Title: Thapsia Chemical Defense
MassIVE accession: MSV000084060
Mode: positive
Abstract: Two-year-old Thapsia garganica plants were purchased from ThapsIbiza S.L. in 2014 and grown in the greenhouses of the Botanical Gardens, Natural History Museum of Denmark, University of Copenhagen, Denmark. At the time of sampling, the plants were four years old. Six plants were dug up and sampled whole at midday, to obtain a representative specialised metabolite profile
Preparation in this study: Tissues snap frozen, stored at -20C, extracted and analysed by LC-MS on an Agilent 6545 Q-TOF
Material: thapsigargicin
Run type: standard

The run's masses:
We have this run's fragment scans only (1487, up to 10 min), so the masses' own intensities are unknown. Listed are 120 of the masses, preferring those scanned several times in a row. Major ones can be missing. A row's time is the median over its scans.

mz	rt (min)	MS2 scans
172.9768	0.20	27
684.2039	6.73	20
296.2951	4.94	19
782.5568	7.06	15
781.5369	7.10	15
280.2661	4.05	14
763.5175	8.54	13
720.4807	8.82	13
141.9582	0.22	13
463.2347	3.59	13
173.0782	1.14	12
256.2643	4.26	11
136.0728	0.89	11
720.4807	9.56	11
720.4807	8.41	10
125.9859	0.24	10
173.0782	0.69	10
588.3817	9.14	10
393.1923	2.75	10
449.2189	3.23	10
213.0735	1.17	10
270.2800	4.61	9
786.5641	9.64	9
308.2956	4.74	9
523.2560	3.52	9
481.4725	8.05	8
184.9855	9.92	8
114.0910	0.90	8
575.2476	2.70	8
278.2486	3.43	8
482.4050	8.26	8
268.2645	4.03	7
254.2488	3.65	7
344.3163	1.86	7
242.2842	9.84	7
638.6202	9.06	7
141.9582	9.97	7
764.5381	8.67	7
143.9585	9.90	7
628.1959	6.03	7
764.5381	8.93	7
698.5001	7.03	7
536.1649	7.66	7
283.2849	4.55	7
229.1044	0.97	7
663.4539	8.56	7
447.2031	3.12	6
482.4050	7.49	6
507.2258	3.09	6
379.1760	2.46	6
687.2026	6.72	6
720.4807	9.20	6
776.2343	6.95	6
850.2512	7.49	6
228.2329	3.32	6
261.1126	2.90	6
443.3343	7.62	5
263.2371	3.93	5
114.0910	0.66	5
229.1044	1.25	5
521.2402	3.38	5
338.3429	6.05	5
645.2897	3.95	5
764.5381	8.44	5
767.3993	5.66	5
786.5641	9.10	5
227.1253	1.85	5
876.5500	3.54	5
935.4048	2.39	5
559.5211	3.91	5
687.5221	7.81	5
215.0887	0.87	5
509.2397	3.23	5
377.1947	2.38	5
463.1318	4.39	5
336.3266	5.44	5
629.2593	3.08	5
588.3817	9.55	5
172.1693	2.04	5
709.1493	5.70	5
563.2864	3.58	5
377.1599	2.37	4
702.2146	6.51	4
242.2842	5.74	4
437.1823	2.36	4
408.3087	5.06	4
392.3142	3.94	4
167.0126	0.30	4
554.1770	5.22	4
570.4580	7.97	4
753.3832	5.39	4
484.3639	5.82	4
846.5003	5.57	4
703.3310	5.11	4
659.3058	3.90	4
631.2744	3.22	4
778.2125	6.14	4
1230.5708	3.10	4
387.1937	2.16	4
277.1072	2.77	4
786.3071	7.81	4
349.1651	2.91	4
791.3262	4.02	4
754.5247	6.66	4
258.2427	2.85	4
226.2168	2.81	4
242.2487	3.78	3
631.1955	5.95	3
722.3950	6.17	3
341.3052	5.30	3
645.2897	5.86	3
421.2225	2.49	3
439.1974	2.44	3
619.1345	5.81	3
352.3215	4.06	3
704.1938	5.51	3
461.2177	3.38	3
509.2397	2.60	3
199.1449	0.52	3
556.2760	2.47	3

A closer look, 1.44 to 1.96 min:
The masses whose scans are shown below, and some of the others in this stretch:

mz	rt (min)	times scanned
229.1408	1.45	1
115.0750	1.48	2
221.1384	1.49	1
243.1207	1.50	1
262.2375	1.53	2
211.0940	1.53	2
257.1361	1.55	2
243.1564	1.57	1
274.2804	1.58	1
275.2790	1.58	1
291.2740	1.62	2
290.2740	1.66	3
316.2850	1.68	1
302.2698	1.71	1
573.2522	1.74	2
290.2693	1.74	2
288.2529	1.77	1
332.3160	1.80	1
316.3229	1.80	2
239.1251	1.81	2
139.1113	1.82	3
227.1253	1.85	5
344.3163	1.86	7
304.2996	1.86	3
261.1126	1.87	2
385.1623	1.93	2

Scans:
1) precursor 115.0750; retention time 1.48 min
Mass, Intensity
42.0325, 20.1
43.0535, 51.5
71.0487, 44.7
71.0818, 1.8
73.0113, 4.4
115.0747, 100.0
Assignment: Ion formula probably C6H11O2+.
Fragment ions:
- 43.0535 C3H7+ (loss of C3H4O2)
- 71.0487 C4H7O+ (loss of C2H4O)
- 115.0747 precursor
Candidates for C6H12O3 [M+H-H2O]+, with the chance of each:
- 2-hydroxyethyl butanoate, CCCC(=O)OCCO, p=13%
- something else, p=87%

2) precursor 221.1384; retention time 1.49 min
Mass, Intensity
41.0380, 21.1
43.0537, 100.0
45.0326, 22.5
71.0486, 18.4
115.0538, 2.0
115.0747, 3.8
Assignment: Ion formula probably C10H21O5+. This scan alone may not settle the call.
Fragment ions:
- 41.0380 C3H5+
- 43.0537 C3H7+
- 45.0326 C2H5O+
- 71.0486 C4H7O+
Candidates for C10H20O5 [M+H]+, with the chance of each:
- 2-[2-(2-hydroxyethoxy)ethoxy]ethyl 2-methylpropanoate, CC(C)C(=O)OCCOCCOCCO (in silico), p=8%
- 2-[2-(2-hydroxyethoxy)ethoxy]ethyl butanoate, CCCC(=O)OCCOCCOCCO, p=7%
- something else, p=85%

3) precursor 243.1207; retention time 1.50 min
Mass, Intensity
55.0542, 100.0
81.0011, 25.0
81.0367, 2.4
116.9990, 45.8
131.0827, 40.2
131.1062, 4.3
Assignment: Ion formula probably C10H20NaO5+. Another ion of the same compound would help confirm this.
Fragment ions:
- 55.0542 C4H7+
- 131.1062 C7H15O2+

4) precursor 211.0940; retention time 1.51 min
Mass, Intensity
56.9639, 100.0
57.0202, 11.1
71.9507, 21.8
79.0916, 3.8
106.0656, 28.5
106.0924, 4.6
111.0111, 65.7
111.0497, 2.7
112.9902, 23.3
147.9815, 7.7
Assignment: Ion formula probably C9H16NaO4+. This scan alone may not settle the call. Some main peaks are unassigned, so the spectrum may be mixed.

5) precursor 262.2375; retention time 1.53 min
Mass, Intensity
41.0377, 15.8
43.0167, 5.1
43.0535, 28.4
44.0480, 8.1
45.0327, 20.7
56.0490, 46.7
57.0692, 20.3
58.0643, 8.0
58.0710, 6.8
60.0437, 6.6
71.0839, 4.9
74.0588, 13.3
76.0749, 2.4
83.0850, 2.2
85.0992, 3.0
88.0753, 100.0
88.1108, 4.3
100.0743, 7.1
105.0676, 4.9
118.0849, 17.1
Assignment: Likely formula C14H31NO3 ([M+H]+, ion C14H32NO3+).
Fragment ions:
- 41.0377 C3H5+
- 43.0167 C2H3O+
- 43.0535 C3H7+
- 45.0327 C2H5O+
- 56.0490 C3H6N+
- 57.0692 C4H9+
- 58.0643 C3H8N+
- 60.0437 C2H6NO+
- 74.0588 C3H8NO+
- 88.0753 C4H10NO+
- 88.1108 C5H14N+
- 100.0743 C5H10NO+
- 118.0849 C5H12NO2+
Candidates for C14H31NO3 [M+H]+, with the chance of each:
- 2-[3-heptoxypropyl(2-hydroxyethyl)amino]ethanol, CCCCCCCOCCCN(CCO)CCO, p=5%
- 2-[2-(2-hydroxyethoxy)ethyl-octylamino]ethanol, CCCCCCCCN(CCO)CCOCCO, p=5%
- OCCCCCCCCCCN(CCO)CCO (in silico), p=3%
- something else, p=87%

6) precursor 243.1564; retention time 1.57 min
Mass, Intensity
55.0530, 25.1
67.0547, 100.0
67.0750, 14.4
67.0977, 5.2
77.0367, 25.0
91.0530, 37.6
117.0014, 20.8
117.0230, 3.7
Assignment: Low-mass fragments fit 55.0530 C4H7+.

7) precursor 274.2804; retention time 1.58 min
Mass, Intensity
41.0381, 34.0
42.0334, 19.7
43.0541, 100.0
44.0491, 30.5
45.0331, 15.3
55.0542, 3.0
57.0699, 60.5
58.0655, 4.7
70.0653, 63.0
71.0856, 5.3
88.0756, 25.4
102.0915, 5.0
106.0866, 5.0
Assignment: Low-mass fragments fit 71.0856 C5H11+, 70.0653 C4H8N+, 57.0699 C4H9+, 45.0331 C2H5O+, 44.0491 C2H6N+, 43.0541 C3H7+, 42.0334 C2H4N+, 41.0381 C3H5+.

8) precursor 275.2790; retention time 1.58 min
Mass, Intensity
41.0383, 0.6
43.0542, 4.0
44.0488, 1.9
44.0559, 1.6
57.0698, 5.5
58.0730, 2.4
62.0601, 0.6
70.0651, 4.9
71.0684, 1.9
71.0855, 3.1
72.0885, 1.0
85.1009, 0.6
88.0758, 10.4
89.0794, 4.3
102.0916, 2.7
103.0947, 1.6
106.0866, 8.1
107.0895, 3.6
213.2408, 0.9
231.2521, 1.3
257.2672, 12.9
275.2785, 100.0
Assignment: Ion formula probably C16H36NO2+. What was isolated is the M+1 isotope of that ion.

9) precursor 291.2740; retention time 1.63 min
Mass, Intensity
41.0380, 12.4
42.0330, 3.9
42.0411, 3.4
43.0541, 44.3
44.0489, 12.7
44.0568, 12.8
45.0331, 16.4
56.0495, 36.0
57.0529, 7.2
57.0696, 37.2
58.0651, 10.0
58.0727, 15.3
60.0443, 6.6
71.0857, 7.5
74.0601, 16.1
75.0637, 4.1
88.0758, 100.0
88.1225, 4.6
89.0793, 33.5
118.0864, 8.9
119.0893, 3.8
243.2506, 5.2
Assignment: Low-mass fragments fit 118.0864 C5H12NO2+, 88.0758 C4H10NO+, 74.0601 C3H8NO+, 71.0857 C5H11+, 60.0443 C2H6NO+, 58.0651 C3H8N+, 57.0696 C4H9+, 56.0495 C3H6N+, 45.0331 C2H5O+, 44.0489 C2H6N+, 43.0541 C3H7+, 41.0380 C3H5+.

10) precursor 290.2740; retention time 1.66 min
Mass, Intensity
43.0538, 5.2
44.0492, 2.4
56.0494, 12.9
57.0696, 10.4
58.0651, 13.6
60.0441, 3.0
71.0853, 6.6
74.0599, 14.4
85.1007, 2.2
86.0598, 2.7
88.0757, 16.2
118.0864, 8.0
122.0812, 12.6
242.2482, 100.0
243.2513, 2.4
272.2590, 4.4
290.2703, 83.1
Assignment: Low-mass fragments fit 88.0757 C4H10NO+, 74.0599 C3H8NO+, 71.0853 C5H11+, 58.0651 C3H8N+, 57.0696 C4H9+, 56.0494 C3H6N+, 43.0538 C3H7+.

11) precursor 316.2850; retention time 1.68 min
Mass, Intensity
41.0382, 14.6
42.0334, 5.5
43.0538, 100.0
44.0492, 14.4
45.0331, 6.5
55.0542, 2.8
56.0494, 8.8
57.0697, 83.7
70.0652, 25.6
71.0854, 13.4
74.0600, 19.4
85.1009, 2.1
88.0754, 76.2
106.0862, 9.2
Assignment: Likely formula C18H37NO3 ([M+H]+, ion C18H38NO3+).
Fragment ions:
- 41.0382 C3H5+
- 42.0334 C2H4N+
- 43.0538 C3H7+
- 44.0492 C2H6N+
- 45.0331 C2H5O+
- 56.0494 C3H6N+
- 57.0697 C4H9+
- 70.0652 C4H8N+
- 71.0854 C5H11+
- 74.0600 C3H8NO+
- 88.0754 C4H10NO+
- 106.0862 C4H12NO2+

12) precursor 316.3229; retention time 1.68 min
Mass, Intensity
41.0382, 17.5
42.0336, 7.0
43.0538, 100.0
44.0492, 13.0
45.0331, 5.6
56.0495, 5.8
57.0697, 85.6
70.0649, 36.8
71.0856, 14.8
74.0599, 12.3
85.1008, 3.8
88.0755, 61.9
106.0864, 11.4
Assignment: Likely formula C19H41NO2 ([M+H]+, ion C19H42NO2+). Class: Organonitrogen compounds.
Fragment ions:
- 41.0382 C3H5+
- 42.0336 C2H4N+
- 43.0538 C3H7+
- 44.0492 C2H6N+
- 45.0331 C2H5O+
- 56.0495 C3H6N+
- 57.0697 C4H9+
- 70.0649 C4H8N+
- 71.0856 C5H11+
- 74.0599 C3H8NO+
- 88.0755 C4H10NO+
- 106.0864 C4H12NO2+
Candidates for C19H41NO2 [M+H]+, with the chance of each:
- 2-[2-hydroxyethyl(pentadecyl)amino]ethanol, CCCCCCCCCCCCCCCN(CCO)CCO, p=44%
- 2-[2-hydroxyethyl(13-methyltetradecyl)amino]ethanol, CC(C)CCCCCCCCCCCCN(CCO)CCO, p=4%
- something else, p=52%

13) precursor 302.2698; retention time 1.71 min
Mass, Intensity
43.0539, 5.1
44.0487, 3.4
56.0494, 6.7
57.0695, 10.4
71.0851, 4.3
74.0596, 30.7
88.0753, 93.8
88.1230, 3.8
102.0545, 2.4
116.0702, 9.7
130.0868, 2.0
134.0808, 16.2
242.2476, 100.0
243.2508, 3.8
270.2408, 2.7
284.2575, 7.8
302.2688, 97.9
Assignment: The ion is C17H36NO3+. Class: Carboxylic acids and derivatives.
Fragment ions:
- 43.0539 C3H7+
- 56.0494 C3H6N+
- 57.0695 C4H9+
- 71.0851 C5H11+
- 74.0596 C3H8NO+
- 88.0753 C4H10NO+
- 116.0702 C5H10NO2+
- 134.0808 C5H12NO3+
- 242.2476 C15H32NO+ (loss of C2H4O2)
- 284.2575 C17H34NO2+ (loss of H2O)
- 302.2688 precursor

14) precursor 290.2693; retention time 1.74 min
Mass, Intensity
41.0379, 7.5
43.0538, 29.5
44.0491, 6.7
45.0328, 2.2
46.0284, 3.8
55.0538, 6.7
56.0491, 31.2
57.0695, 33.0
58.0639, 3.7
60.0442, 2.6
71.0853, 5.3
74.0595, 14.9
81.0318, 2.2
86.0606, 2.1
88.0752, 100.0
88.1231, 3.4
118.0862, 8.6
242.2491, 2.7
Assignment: The ion is C16H36NO3+.
Fragment ions:
- 41.0379 C3H5+
- 43.0538 C3H7+
- 44.0491 C2H6N+
- 55.0538 C4H7+
- 56.0491 C3H6N+
- 57.0695 C4H9+
- 71.0853 C5H11+
- 74.0595 C3H8NO+
- 88.0752 C4H10NO+
- 118.0862 C5H12NO2+

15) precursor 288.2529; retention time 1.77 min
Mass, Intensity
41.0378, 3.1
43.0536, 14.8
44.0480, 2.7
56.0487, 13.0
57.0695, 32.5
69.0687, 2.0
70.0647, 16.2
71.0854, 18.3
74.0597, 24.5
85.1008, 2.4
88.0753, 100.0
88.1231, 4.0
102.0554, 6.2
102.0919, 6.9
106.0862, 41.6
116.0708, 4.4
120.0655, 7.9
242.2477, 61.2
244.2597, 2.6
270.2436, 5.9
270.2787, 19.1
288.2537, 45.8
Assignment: Likely formula C16H33NO3 ([M+H]+, ion C16H34NO3+). Class: Carboxylic acids and derivatives.
Fragment ions:
- 43.0536 C3H7+
- 56.0487 C3H6N+
- 57.0695 C4H9+
- 70.0647 C4H8N+
- 71.0854 C5H11+
- 74.0597 C3H8NO+
- 88.0753 C4H10NO+
- 102.0554 C4H8NO2+
- 102.0919 C5H12NO+
- 106.0862 C4H12NO2+
- 116.0708 C5H10NO2+
- 120.0655 C4H10NO3+
- 242.2477 C15H32NO+ (loss of CH2O2)
- 270.2436 C16H32NO2+ (loss of H2O)
- 288.2537 precursor
Candidates for C16H33NO3 [M+H]+, with the chance of each:
- 2-[dodecyl(2-hydroxyethyl)amino]acetic acid, CCCCCCCCCCCCN(CCO)CC(=O)O, p=25%
- something else, p=75%

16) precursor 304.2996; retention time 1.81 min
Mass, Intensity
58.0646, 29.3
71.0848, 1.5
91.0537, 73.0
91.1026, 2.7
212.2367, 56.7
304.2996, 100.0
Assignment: [M]+ of C21H38N: Benzododecinium, CCCCCCCCCCCC[N+](C)(C)Cc1ccccc1, or an isomer much like it. Class: Benzene and substituted derivatives.
Fragment ions:
- 58.0646 C3H8N+
- 91.0537 C7H7+
- 212.2367 C14H30N+ (loss of C7H8)
- 304.2996 precursor

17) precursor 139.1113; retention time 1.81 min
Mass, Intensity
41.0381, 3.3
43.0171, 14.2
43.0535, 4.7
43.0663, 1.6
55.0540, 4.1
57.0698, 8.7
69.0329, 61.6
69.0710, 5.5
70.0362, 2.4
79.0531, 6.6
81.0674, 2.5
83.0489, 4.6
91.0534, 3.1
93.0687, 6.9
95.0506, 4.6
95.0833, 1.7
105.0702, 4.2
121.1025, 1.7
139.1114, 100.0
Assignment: Level 3: C9H14O | [M+H]+ | Isophorone or isomer | CC1=CC(=O)CC(C)(C)C1. Class: Organooxygen compounds.
Fragment ions:
- 55.0540 C4H7+ (loss of C5H8O)
- 69.0329 C4H5O+ (loss of C5H10)
- 79.0531 C6H7+ (loss of C3H8O)
- 83.0489 C5H7O+ (loss of C4H8)
- 91.0534 C7H7+
- 93.0687 C7H9+ (loss of C2H6O)
- 105.0702 C8H9+
- 139.1114 precursor

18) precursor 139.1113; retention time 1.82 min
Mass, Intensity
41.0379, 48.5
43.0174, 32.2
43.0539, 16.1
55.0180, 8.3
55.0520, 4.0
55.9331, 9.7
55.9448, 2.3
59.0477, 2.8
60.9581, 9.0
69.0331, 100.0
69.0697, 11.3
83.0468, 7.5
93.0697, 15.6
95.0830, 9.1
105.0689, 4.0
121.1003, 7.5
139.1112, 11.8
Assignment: The ion is C9H15O+. Class: Organooxygen compounds.
Fragment ions:
- 41.0379 C3H5+ (loss of C6H10O)
- 43.0174 C2H3O+ (loss of C7H12)
- 43.0539 C3H7+ (loss of C6H8O)
- 55.0180 C3H3O+ (loss of C6H12)
- 69.0331 C4H5O+ (loss of C5H10)
- 69.0697 C5H9+ (loss of C4H6O)
- 93.0697 C7H9+ (loss of C2H6O)
- 121.1003 C9H13+ (loss of H2O)
- 139.1112 precursor

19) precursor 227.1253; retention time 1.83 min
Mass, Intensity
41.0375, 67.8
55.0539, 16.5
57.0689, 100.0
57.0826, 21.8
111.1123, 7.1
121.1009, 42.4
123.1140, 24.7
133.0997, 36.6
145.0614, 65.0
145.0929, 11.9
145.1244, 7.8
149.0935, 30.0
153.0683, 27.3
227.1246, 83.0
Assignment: Ion formula probably C10H20NaO4+.
Fragment ions:
- 41.0375 C3H5+
- 55.0539 C4H7+
- 57.0689 C4H9+
- 121.1009 C9H13+
- 133.0997 C10H13+
- 149.0935 C8H14NaO+ (loss of C2H6O3)
- 227.1246 precursor

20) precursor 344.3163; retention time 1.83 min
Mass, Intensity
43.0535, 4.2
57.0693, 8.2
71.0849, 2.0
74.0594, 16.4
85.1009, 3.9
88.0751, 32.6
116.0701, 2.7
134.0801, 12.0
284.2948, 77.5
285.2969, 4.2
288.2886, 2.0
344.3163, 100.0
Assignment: Likely formula C20H41NO3 ([M+H]+, ion C20H42NO3+).
Fragment ions:
- 43.0535 C3H7+
- 57.0693 C4H9+
- 74.0594 C3H8NO+
- 85.1009 C6H13+
- 88.0751 C4H10NO+
- 134.0801 C5H12NO3+
- 284.2948 C18H38NO+ (loss of C2H4O2)
- 344.3163 precursor

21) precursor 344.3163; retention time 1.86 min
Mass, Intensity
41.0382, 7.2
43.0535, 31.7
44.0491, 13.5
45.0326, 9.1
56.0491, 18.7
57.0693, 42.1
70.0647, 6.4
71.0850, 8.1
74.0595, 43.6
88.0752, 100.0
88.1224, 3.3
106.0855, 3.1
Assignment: Likely formula C20H41NO3 ([M+H]+, ion C20H42NO3+).
Fragment ions:
- 41.0382 C3H5+
- 43.0535 C3H7+
- 44.0491 C2H6N+
- 45.0326 C2H5O+
- 56.0491 C3H6N+
- 57.0693 C4H9+
- 70.0647 C4H8N+
- 71.0850 C5H11+
- 74.0595 C3H8NO+
- 88.0752 C4H10NO+

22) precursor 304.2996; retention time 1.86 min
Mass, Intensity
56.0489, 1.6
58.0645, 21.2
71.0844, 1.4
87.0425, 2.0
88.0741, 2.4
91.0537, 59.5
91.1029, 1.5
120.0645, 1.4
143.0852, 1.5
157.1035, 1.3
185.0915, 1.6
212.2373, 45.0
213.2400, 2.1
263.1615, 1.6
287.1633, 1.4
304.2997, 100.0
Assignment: [M]+ of C21H38N: Benzododecinium, CCCCCCCCCCCC[N+](C)(C)Cc1ccccc1, or an isomer much like it. Class: Benzene and substituted derivatives.
Fragment ions:
- 58.0645 C3H8N+
- 91.0537 C7H7+
- 212.2373 C14H30N+ (loss of C7H8)
- 304.2997 precursor

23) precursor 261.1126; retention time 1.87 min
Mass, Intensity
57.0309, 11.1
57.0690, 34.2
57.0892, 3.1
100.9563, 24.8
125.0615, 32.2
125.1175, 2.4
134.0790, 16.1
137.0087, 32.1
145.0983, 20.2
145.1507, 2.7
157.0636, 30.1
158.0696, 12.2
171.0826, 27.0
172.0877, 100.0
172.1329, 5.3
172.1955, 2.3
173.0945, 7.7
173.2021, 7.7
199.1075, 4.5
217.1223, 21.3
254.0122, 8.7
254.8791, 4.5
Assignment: Likely formula C15H16O4 ([M+H]+, ion C15H17O4+).
Fragment ions:
- 57.0690 C4H9+
- 157.0636 C11H9O+
- 172.0877 C12H12O+•
- 173.0945 C12H13O+ (loss of C3H4O3)
- 217.1223 C14H17O2+ (loss of CO2)
Candidates for C15H16O4 [M+H]+, with the chance of each:
- Pseudoneolinderane, Cc1coc2c1C1C=C(CCC3OC3(C)C2)C(=O)O1, p=20%
- C=C1C(=O)OC2CC3(C)C(=O)C=C(CC)C(C3=O)C12, p=9%
- something else, p=71%

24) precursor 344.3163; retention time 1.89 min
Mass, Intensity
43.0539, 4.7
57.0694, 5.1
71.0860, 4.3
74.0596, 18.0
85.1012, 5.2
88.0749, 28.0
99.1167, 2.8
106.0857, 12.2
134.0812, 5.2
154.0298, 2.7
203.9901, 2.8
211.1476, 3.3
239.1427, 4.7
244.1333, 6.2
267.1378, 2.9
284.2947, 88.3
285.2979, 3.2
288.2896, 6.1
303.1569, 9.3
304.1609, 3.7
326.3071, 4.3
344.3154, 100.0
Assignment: Likely formula C20H41NO3 ([M+H]+, ion C20H42NO3+).
Fragment ions:
- 43.0539 C3H7+
- 57.0694 C4H9+
- 71.0860 C5H11+
- 74.0596 C3H8NO+
- 85.1012 C6H13+
- 88.0749 C4H10NO+
- 106.0857 C4H12NO2+
- 134.0812 C5H12NO3+
- 284.2947 C18H38NO+ (loss of C2H4O2)
- 288.2896 C17H38NO2+ (loss of C3H4O)
- 344.3154 precursor

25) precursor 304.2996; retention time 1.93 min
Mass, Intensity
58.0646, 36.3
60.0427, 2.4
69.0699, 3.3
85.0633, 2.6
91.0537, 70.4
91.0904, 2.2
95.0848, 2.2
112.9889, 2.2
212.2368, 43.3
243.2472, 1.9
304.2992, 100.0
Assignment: [M]+ of C21H38N: Benzododecinium, CCCCCCCCCCCC[N+](C)(C)Cc1ccccc1, or an isomer much like it. Class: Benzene and substituted derivatives.
Fragment ions:
- 58.0646 C3H8N+
- 69.0699 C5H9+
- 91.0537 C7H7+
- 212.2368 C14H30N+ (loss of C7H8)
- 304.2992 precursor

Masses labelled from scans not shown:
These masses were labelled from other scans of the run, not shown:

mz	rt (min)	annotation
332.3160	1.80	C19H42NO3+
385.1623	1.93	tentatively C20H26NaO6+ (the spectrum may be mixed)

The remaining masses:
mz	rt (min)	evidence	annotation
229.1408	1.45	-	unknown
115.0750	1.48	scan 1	tentatively C6H11O2+
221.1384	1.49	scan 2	tentatively C10H21O5+
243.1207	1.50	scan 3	tentatively C10H20NaO5+
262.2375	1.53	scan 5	probably C14H31NO3 [M+H]+
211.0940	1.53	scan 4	tentatively C9H16NaO4+ (the spectrum may be mixed)
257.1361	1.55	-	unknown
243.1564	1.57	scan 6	unknown
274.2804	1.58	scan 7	unknown
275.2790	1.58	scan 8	perhaps an isotope peak of C16H36NO2+
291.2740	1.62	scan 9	unknown
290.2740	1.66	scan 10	unknown
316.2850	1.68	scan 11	probably C18H37NO3 [M+H]+
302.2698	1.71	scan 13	C17H36NO3+
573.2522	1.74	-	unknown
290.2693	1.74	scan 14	C16H36NO3+
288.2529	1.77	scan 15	probably C16H33NO3 [M+H]+
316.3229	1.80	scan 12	probably C19H41NO2 [M+H]+
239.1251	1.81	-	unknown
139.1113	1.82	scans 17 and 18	tentatively Isophorone or an isomer, C9H14O [M+H]+
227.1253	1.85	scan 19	tentatively C10H20NaO4+
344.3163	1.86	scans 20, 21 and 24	probably C20H41NO3 [M+H]+
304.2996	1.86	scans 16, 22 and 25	Benzododecinium or an isomer, C21H38N [M]+, usually a lab contaminant
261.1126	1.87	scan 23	probably C15H16O4 [M+H]+